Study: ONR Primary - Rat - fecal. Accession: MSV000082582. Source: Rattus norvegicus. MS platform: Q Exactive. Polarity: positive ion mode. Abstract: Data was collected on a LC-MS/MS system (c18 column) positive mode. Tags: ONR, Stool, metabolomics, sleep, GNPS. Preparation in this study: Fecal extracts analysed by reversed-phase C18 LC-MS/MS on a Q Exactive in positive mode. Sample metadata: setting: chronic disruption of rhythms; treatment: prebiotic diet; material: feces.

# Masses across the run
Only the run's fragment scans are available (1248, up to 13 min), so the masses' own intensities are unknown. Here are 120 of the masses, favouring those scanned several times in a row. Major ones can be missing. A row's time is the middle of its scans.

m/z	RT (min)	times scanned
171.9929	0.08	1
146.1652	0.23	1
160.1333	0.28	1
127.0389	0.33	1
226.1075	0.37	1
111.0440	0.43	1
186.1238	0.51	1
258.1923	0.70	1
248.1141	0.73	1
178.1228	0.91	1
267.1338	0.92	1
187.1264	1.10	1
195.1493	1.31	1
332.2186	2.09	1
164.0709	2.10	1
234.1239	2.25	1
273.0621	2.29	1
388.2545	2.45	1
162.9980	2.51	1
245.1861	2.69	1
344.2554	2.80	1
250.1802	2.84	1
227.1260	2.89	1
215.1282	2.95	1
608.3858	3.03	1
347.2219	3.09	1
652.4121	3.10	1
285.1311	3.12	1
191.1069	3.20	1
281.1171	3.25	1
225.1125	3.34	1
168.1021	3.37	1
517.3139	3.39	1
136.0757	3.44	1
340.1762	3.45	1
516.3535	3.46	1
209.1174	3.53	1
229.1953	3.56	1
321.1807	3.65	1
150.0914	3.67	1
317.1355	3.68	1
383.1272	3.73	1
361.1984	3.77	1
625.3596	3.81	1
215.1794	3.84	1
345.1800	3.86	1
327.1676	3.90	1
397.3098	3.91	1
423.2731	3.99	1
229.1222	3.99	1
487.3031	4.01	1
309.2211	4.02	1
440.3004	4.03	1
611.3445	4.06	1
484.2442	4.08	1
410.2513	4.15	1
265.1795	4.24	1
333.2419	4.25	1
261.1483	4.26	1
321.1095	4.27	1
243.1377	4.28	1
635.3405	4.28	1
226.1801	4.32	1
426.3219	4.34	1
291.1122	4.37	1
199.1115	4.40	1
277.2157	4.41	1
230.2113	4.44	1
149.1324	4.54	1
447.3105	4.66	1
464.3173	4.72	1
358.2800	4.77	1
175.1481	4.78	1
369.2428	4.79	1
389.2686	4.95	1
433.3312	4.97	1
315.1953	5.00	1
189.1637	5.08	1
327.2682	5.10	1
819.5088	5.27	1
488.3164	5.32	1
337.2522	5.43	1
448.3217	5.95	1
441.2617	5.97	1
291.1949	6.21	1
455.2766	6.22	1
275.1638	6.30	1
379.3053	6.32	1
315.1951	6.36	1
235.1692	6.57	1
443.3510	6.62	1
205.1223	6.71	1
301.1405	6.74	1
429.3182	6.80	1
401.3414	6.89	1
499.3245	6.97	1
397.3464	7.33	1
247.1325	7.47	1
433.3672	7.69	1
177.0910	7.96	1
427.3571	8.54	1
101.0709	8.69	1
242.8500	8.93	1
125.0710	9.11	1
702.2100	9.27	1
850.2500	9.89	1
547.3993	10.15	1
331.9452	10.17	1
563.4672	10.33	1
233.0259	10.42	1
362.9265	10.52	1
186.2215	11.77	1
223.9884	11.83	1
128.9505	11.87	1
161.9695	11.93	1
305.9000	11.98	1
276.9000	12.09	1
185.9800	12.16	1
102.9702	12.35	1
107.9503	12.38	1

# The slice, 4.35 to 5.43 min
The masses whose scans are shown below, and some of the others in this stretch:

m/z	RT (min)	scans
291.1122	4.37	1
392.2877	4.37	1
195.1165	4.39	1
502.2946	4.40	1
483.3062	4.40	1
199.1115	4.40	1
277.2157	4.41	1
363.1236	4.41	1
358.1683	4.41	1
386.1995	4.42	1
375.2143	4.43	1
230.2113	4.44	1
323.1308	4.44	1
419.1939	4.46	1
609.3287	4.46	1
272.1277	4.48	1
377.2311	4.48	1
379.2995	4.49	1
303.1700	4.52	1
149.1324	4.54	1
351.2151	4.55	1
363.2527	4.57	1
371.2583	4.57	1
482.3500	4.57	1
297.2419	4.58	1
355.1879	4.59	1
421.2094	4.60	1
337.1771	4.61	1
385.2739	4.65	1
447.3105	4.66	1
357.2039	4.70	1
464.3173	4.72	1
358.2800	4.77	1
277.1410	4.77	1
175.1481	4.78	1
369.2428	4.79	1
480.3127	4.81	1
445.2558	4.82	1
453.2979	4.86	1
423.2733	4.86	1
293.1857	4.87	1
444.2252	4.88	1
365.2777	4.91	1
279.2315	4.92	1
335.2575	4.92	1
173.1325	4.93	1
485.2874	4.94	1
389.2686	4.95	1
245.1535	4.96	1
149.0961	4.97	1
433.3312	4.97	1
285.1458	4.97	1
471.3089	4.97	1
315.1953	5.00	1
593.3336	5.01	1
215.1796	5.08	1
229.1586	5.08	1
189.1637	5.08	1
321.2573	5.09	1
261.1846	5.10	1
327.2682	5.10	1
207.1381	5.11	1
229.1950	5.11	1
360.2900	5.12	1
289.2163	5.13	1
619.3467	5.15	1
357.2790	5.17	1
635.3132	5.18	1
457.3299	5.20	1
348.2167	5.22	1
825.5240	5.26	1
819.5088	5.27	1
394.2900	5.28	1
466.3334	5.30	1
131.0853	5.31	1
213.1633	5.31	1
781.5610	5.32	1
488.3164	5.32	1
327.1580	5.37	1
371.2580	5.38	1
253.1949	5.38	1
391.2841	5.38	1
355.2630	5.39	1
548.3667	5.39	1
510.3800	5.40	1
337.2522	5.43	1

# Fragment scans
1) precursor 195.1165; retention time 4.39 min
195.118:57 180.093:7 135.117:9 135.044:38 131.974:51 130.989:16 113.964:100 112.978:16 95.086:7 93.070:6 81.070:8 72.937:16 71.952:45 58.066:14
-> Best ion formula, uncertain: C15H15+. This ion alone may not settle the call. Much of the strong signal is not assigned to this ion.

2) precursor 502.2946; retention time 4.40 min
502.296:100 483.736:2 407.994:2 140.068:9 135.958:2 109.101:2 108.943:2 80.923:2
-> Best ion formula, uncertain: C27H45NNaO4S+. This ion alone may not settle the call.
Annotated peaks:
109.101: C8H13+
140.068: C5H11NNaO2+
502.296: C27H45NNaO4S+ (precursor)

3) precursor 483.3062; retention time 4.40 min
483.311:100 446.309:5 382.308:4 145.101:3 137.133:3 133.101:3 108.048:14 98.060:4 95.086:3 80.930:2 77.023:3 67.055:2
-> Small ions: 145.101 C11H13+, 137.133 C10H17+, 133.101 C10H13+, 98.060 C5H8NO+, 95.086 C7H11+, 67.055 C5H7+.

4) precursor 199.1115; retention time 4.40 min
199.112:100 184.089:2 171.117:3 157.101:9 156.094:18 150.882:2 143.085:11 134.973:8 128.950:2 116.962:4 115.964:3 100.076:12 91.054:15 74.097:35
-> The ion is C14H15O+. This scan alone may not settle the call.

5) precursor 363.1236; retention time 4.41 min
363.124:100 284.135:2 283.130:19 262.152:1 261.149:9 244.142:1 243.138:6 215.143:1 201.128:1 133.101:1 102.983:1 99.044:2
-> Likely formula C17H24O5S ([M+Na]+, ion C17H24NaO5S+). This ion alone may not settle the call.
Annotated peaks:
99.044: C5H7O2+
102.983: CH4NaO2S+
215.143: C15H19O+
243.138: C16H19O2+
261.149: C16H21O3+
283.130: C16H20NaO3+ (loss of CH4O2S)
363.124: C17H24NaO5S+ (precursor)

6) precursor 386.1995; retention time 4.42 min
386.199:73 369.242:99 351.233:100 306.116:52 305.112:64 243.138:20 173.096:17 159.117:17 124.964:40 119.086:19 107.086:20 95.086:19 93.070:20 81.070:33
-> Small ions: 159.117 C12H15+, 119.086 C9H11+, 107.086 C8H11+, 95.086 C7H11+, 93.070 C7H9+, 81.070 C6H9+.

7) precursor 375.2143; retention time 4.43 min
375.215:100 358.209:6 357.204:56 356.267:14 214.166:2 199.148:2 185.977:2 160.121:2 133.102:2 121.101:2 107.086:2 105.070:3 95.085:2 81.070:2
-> [M+Na]+ of C20H32O5; a weak lead is Prostaglandin E2, CCCCCC(O)C=CC1C(O)CC(=O)C1CC=CCCCC(=O)O or something close to it.
Annotated peaks:
81.070: C6H9+
95.085: C7H11+
105.070: C8H9+
107.086: C8H11+
357.204: C20H30NaO4+ (loss of H2O)
375.215: C20H32NaO5+ (precursor)
Ranked candidates for C20H32O5 [M+Na]+:
Prostaglandin E2, CCCCCC(O)C=CC1C(O)CC(=O)C1CC=CCCCC(=O)O: 0.18
PGI2, CCCCCC(O)C=CC1C(O)CC2OC(=CCCCC(=O)O)CC21: 0.18
Prostaglandin H2, CCCCCC(O)C=CC1C2CC(OO2)C1CC=CCCCC(=O)O: 0.08
something else: 0.56

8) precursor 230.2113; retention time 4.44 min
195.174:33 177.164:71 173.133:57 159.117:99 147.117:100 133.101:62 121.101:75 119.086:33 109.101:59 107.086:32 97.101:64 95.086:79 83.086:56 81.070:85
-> Likely formula C13H24O2 ([M+NH4]+, ion C13H28NO2+).
Annotated peaks:
81.070: C6H9+
83.086: C6H11+
95.086: C7H11+
97.101: C7H13+
107.086: C8H11+
109.101: C8H13+
119.086: C9H11+
121.101: C9H13+
177.164: C13H21+ (loss of 2 H2O + NH3)
195.174: C13H23O+ (loss of H2O + NH3)

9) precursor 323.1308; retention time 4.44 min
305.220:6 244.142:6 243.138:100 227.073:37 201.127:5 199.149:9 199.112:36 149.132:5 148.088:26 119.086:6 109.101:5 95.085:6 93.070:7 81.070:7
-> Small ions: 119.086 C9H11+, 95.085 C7H11+, 93.070 C7H9+, 81.070 C6H9+.

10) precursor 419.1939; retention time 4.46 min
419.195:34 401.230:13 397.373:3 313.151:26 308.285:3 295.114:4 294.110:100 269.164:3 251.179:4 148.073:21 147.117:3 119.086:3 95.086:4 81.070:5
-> Likely formula C23H28N2O4 ([M+Na]+, ion C23H28N2NaO4+).
Annotated peaks:
81.070: C6H9+
148.073: C7H11NNaO+
294.110: C16H17NNaO3+
419.195: C23H28N2NaO4+ (precursor)

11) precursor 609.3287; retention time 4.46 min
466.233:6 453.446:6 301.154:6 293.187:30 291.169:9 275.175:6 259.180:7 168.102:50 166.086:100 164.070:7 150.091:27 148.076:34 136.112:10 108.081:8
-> Likely formula C33H44N4O7 ([M+H]+, ion C33H45N4O7+). Likely class: Tetrapyrroles and derivatives.
Annotated peaks:
108.081: C7H10N+
136.112: C9H14N+
148.076: C9H10NO+
150.091: C9H12NO+
166.086: C9H12NO2+
168.102: C9H14NO2+
259.180: C16H23N2O+
275.175: C16H23N2O2+
293.187: C16H25N2O3+
301.154: C17H21N2O3+
466.233: C26H32N3O5+
Ranked candidates for C33H44N4O7 [M+H]+:
CCC1=C(C)C(Cc2[nH]c(Cc3[nH]c(CC4NC(=O)C(C)=C4CCO)c(C)c3CCC(=O)O)c(CCC(=O)O)c2C)NC1=O: 0.10
something else: 0.90

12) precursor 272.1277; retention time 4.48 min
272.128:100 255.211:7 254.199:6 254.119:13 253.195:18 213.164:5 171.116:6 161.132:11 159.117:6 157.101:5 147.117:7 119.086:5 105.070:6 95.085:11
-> Best ion formula, uncertain: C16H18NO3+.
Annotated peaks:
95.085: C7H11+
105.070: C8H9+
119.086: C9H11+
147.117: C11H15+
157.101: C12H13+
159.117: C12H15+
171.116: C13H15+
254.119: C16H16NO2+ (loss of H2O)
272.128: C16H18NO3+ (precursor)

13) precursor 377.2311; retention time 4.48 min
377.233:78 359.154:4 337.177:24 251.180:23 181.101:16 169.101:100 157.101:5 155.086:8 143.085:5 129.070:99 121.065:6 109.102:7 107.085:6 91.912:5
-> Best ion formula, uncertain: C22H33O5+.
Annotated peaks:
107.085: C8H11+
109.102: C8H13+
121.065: C8H9O+
129.070: C10H9+
143.085: C11H11+
155.086: C12H11+
157.101: C12H13+
169.101: C13H13+
181.101: C14H13+
251.180: C19H23+
377.233: C22H33O5+ (precursor)

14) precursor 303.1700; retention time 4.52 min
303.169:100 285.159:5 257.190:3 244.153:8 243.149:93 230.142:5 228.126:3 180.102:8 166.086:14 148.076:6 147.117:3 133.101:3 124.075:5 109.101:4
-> [M+H]+ of C17H22N2O3; a weak lead is CCC1=C(C)C(=O)NC1=Cc1[nH]c(C)c(CCC(=O)O)c1C or something close to it.
Annotated peaks:
109.101: C8H13+
124.075: C7H10NO+
148.076: C9H10NO+
166.086: C9H12NO2+
180.102: C10H14NO2+
243.149: C15H19N2O+ (loss of C2H4O2)
303.169: C17H23N2O3+ (precursor)
Ranked candidates for C17H22N2O3 [M+H]+:
CCC1=C(C)C(=O)NC1=Cc1[nH]c(C)c(CCC(=O)O)c1C: 0.29
CCC1=C(CC)C(=Cc2[nH]cc(CCC(=O)O)c2C)NC1=O: 0.05
CCC1=C(C)C(=O)NC1=Cc1cc(C)c(CCCC(=O)O)[nH]1: 0.04
something else: 0.62

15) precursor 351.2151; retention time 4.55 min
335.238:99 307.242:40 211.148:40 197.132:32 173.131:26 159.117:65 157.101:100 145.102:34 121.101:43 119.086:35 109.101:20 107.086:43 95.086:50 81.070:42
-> Best ion formula, uncertain: C20H31O5+.
Annotated peaks:
81.070: C6H9+
95.086: C7H11+
107.086: C8H11+
109.101: C8H13+
119.086: C9H11+
121.101: C9H13+
145.102: C11H13+
157.101: C12H13+
159.117: C12H15+

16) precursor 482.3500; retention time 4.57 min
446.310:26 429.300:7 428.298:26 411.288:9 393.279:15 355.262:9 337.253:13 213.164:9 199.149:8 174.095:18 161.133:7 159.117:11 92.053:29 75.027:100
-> Small ions: 161.133 C12H17+, 159.117 C12H15+.

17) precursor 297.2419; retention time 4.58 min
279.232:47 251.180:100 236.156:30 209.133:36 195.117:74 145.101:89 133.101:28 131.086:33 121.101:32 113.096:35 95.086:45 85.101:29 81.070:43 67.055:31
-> The ion is C18H33O3+.
Annotated peaks:
67.055: C5H7+
81.070: C6H9+
85.101: C6H13+
95.086: C7H11+
113.096: C7H13O+
121.101: C9H13+
131.086: C10H11+
133.101: C10H13+
145.101: C11H13+
279.232: C18H31O2+ (loss of H2O)

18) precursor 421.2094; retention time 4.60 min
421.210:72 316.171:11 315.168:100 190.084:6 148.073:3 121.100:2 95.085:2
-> Likely formula C23H30N2O4 ([M+Na]+, ion C23H30N2NaO4+).
Annotated peaks:
190.084: C9H13NNaO2+
315.168: C16H24N2NaO3+
421.210: C23H30N2NaO4+ (precursor)

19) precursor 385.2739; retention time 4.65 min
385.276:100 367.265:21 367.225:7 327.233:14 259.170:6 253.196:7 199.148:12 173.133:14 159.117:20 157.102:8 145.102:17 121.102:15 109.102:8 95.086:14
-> The ion is C25H37O3+.
Annotated peaks:
95.086: C7H11+
109.102: C8H13+
121.102: C9H13+
145.102: C11H13+
157.102: C12H13+
159.117: C12H15+
173.133: C13H17+
199.148: C15H19+
253.196: C19H25+
259.170: C17H23O2+
327.233: C22H31O2+ (loss of C3H6O)
367.265: C25H35O2+ (loss of H2O)
385.276: C25H37O3+ (precursor)

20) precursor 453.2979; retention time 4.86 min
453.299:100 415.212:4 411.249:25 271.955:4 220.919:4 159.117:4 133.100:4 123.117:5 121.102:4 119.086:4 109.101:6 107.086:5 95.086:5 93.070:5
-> Best ion formula, uncertain: C27H42NaO4+.
Annotated peaks:
93.070: C7H9+
95.086: C7H11+
107.086: C8H11+
109.101: C8H13+
119.086: C9H11+
121.102: C9H13+
123.117: C9H15+
159.117: C12H15+
411.249: C24H36NaO4+ (loss of C3H6)
453.299: C27H42NaO4+ (precursor)
Ranked candidates for C27H42O4 [M+Na]+:
3beta-hydroxycholest-5-en-7-one-26-oate, CC(CCCC(C)C1CCC2C3C(=O)C=C4CC(O)CCC4(C)C3CCC12C)C(=O)O: 0.06
Cryptogenin, CC(CO)CCC(=O)C(C)C1C(=O)CC2C3CC=C4CC(O)CCC4(C)C3CCC21C: 0.04
something else: 0.90

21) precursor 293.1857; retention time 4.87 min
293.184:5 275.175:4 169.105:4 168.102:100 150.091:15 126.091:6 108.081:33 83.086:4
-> The ion is C16H25N2O3+.
Annotated peaks:
83.086: C6H11+
108.081: C7H10N+
126.091: C7H12NO+
150.091: C9H12NO+
168.102: C9H14NO2+
275.175: C16H23N2O2+ (loss of H2O)
293.184: C16H25N2O3+ (precursor)

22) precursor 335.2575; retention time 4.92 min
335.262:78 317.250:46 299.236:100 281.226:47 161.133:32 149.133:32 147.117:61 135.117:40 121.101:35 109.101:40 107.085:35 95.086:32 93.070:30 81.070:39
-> Level 3: related to the [M+H-H2O]+ ion of aphidicolin, CC1(CO)C(O)CCC2(C)C1CCC1CC3CC12CCC3(O)CO, with +CH2 (+14.0157 Da). Ion formula C21H35O3+. Suggests one more CH2 (methylated form or homolog). The formula is firmer than the structure.
Annotated peaks:
81.070: C6H9+
93.070: C7H9+
95.086: C7H11+
107.085: C8H11+
109.101: C8H13+
121.101: C9H13+
135.117: C10H15+
147.117: C11H15+
149.133: C11H17+
161.133: C12H17+
281.226: C21H29+ (loss of 3 H2O)
299.236: C21H31O+ (loss of 2 H2O)
335.262: C21H35O3+ (precursor)

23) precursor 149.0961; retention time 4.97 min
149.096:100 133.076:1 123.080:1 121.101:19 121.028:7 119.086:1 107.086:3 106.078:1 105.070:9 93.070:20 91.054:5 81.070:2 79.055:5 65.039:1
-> The ion is C10H13O+.
Annotated peaks:
65.039: C5H5+ (loss of C5H8O)
79.055: C6H7+ (loss of C4H6O)
81.070: C6H9+ (loss of C4H4O)
91.054: C7H7+ (loss of C3H6O)
93.070: C7H9+ (loss of C3H4O)
105.070: C8H9+ (loss of C2H4O)
107.086: C8H11+ (loss of C2H2O)
119.086: C9H11+ (loss of CH2O)
121.101: C9H13+ (loss of CO)
123.080: C8H11O+ (loss of C2H2)
149.096: C10H13O+ (precursor)

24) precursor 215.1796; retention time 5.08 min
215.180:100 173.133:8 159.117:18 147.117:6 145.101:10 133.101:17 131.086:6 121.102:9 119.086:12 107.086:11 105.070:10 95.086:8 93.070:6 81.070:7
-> The ion is C16H23+. May be an in-source fragment.
Annotated peaks:
81.070: C6H9+
93.070: C7H9+
95.086: C7H11+
105.070: C8H9+
107.086: C8H11+
119.086: C9H11+ (loss of C7H12)
121.102: C9H13+ (loss of C7H10)
131.086: C10H11+ (loss of C6H12)
133.101: C10H13+ (loss of C6H10)
145.101: C11H13+ (loss of C5H10)
147.117: C11H15+ (loss of C5H8)
159.117: C12H15+ (loss of C4H8)
173.133: C13H17+ (loss of C3H6)
215.180: C16H23+ (precursor)

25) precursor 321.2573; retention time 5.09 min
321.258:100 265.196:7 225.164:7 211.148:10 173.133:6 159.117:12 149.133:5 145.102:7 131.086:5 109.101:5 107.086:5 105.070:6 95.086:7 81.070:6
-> The ion is C24H33+. This ion alone may not settle the call.
Annotated peaks:
81.070: C6H9+
95.086: C7H11+
105.070: C8H9+
107.086: C8H11+
109.101: C8H13+
131.086: C10H11+
145.102: C11H13+
149.133: C11H17+
159.117: C12H15+
173.133: C13H17+
211.148: C16H19+
225.164: C17H21+ (loss of C7H12)
265.196: C20H25+ (loss of C4H8)
321.258: C24H33+ (precursor)

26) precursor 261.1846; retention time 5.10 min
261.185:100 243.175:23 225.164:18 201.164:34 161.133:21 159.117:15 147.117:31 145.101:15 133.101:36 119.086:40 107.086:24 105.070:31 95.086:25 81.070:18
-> The ion is C17H25O2+.
Annotated peaks:
81.070: C6H9+
95.086: C7H11+
105.070: C8H9+
107.086: C8H11+
119.086: C9H11+
133.101: C10H13+
145.101: C11H13+
147.117: C11H15+
159.117: C12H15+
161.133: C12H17+
201.164: C15H21+ (loss of C2H4O2)
225.164: C17H21+ (loss of 2 H2O)
243.175: C17H23O+ (loss of H2O)
261.185: C17H25O2+ (precursor)

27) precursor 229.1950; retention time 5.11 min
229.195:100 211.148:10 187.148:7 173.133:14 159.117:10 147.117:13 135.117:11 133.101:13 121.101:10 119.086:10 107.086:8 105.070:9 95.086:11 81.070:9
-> The ion is C17H25+.
Annotated peaks:
81.070: C6H9+
95.086: C7H11+
105.070: C8H9+
107.086: C8H11+
119.086: C9H11+
121.101: C9H13+
133.101: C10H13+ (loss of C7H12)
135.117: C10H15+ (loss of C7H10)
147.117: C11H15+ (loss of C6H10)
159.117: C12H15+ (loss of C5H10)
173.133: C13H17+ (loss of C4H8)
187.148: C14H19+ (loss of C3H6)
229.195: C17H25+ (precursor)

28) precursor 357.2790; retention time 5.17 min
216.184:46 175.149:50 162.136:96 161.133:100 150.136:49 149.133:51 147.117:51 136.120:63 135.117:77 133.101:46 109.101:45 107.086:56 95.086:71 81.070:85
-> The ion is C24H37O2+. May be an in-source fragment.
Annotated peaks:
81.070: C6H9+
95.086: C7H11+
107.086: C8H11+
109.101: C8H13+
133.101: C10H13+
135.117: C10H15+
147.117: C11H15+
149.133: C11H17+
161.133: C12H17+
175.149: C13H19+

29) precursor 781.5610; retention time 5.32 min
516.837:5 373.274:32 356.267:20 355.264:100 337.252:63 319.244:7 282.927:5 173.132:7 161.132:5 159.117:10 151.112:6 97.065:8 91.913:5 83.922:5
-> The ion is C48H77O8+. Likely class: Steroids and steroid derivatives.
Annotated peaks:
97.065: C6H9O+
151.112: C10H15O+
159.117: C12H15+
161.132: C12H17+
173.132: C13H17+
337.252: C24H33O+
355.264: C24H35O2+
373.274: C24H37O3+

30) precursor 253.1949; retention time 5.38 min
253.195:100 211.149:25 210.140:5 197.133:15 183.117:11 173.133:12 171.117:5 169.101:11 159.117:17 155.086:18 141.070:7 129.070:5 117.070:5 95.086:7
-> The ion is C19H25+.
Annotated peaks:
95.086: C7H11+
117.070: C9H9+
129.070: C10H9+
141.070: C11H9+
155.086: C12H11+ (loss of C7H14)
159.117: C12H15+ (loss of C7H10)
169.101: C13H13+ (loss of C6H12)
171.117: C13H15+ (loss of C6H10)
173.133: C13H17+ (loss of C6H8)
183.117: C14H15+ (loss of C5H10)
197.133: C15H17+ (loss of C4H8)
210.140: C16H18+•
211.149: C16H19+ (loss of C3H6)
253.195: C19H25+ (precursor)

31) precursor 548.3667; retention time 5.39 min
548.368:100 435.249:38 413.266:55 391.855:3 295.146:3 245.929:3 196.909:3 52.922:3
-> Candidate ion formulas, none certain: C28H51N3NaO6+, score 0.11.

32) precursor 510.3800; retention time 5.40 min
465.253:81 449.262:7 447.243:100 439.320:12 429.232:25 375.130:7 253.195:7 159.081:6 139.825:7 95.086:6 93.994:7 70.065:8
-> Small ions: 95.086 C7H11+, 70.065 C4H8N+.

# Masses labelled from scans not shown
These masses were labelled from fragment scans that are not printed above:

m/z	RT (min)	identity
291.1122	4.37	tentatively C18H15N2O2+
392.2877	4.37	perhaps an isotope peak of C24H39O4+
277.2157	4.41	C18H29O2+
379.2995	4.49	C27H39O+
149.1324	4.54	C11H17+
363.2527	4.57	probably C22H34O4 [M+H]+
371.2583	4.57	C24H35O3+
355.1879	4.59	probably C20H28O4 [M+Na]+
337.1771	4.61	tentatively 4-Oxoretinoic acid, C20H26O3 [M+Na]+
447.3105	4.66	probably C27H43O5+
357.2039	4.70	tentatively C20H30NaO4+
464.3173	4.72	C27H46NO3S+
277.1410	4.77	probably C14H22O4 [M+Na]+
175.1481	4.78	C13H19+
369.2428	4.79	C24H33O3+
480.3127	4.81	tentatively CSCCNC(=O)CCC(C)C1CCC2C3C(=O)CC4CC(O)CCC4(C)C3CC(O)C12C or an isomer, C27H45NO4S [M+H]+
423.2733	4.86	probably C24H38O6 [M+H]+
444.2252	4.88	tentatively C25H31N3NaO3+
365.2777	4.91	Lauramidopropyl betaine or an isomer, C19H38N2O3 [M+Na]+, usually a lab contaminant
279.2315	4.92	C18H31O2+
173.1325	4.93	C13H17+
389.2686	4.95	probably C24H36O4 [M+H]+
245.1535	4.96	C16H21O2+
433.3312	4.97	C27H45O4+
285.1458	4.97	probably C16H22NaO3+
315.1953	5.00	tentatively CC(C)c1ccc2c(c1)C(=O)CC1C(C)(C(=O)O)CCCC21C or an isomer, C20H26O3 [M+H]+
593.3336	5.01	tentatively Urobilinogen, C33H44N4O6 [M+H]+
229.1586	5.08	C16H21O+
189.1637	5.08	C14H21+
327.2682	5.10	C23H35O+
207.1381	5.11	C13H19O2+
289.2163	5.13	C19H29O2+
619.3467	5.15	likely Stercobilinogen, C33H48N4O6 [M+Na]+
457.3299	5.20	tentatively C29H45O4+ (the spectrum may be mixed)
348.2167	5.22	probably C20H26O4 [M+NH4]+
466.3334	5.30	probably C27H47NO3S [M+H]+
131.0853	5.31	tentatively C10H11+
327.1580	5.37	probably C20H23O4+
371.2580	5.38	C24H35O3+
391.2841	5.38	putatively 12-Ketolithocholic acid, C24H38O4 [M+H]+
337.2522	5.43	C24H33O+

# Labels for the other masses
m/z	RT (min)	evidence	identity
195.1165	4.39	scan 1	tentatively C15H15+ (the spectrum may be mixed)
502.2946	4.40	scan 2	tentatively C27H45NNaO4S+
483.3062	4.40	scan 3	unlabelled
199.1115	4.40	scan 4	probably C14H15O+
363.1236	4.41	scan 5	probably C17H24O5S [M+Na]+
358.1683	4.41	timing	probably [M+NH4]+ of the molecule that gives 363.1236 (C17H24O5S)
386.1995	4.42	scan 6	unlabelled
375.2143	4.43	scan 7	tentatively Prostaglandin E2 or an isomer, C20H32O5 [M+Na]+
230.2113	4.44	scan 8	probably C13H24O2 [M+NH4]+
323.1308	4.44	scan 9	unlabelled
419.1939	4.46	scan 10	probably C23H28N2O4 [M+Na]+
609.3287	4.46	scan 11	probably C33H44N4O7 [M+H]+
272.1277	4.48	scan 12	tentatively C16H18NO3+
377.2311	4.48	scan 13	tentatively C22H33O5+
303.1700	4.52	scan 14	tentatively CCC1=C(C)C(=O)NC1=Cc1[nH]c(C)c(CCC(=O)O)c1C or an isomer, C17H22N2O3 [M+H]+
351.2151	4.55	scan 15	tentatively C20H31O5+
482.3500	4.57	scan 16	unlabelled
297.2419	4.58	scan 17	C18H33O3+
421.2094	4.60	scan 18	probably C23H30N2O4 [M+Na]+
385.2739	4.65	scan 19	C25H37O3+
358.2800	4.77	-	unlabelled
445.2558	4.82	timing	probably [M+Na]+ of the molecule that gives 423.2733 (C24H38O6)
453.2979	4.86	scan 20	tentatively C27H42NaO4+
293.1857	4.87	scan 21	C16H25N2O3+
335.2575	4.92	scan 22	C21H35O3+
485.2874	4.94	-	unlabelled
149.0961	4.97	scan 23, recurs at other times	C10H13O+ (perhaps background, or a peak's tail)
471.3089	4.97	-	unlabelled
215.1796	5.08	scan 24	C16H23+
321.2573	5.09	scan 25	probably C24H33+
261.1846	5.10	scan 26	C17H25O2+
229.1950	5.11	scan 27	C17H25+
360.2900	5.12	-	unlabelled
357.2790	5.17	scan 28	C24H37O2+
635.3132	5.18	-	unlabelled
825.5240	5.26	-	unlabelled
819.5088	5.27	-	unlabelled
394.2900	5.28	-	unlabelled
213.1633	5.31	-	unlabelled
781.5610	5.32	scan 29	C48H77O8+
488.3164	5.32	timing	probably [M+Na]+ of the molecule that gives 466.3334 (C27H47NO3S)
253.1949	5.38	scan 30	C19H25+
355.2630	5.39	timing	probably [M+H-2H2O]+ of the molecule that gives 391.2841 (putatively 12-Ketolithocholic acid)
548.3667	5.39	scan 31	unlabelled
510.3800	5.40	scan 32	unlabelled

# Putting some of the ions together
- At 4.41 min, 2 masses probably come from one molecule, C17H24O5S: 363.1236 [M+Na]+ and 358.1683 [M+NH4]+.
- At 4.86 min, 2 masses probably come from one molecule, C24H38O6: 423.2733 [M+H]+ and 445.2558 [M+Na]+.
- At 5.30 min, 2 masses probably come from one molecule, C27H47NO3S: 466.3334 [M+H]+ and 488.3164 [M+Na]+.
- At 5.38 min, 2 masses probably come from one molecule, putatively 12-Ketolithocholic acid (C24H38O4): 391.2841 [M+H]+ and 355.2630 [M+H-2H2O]+.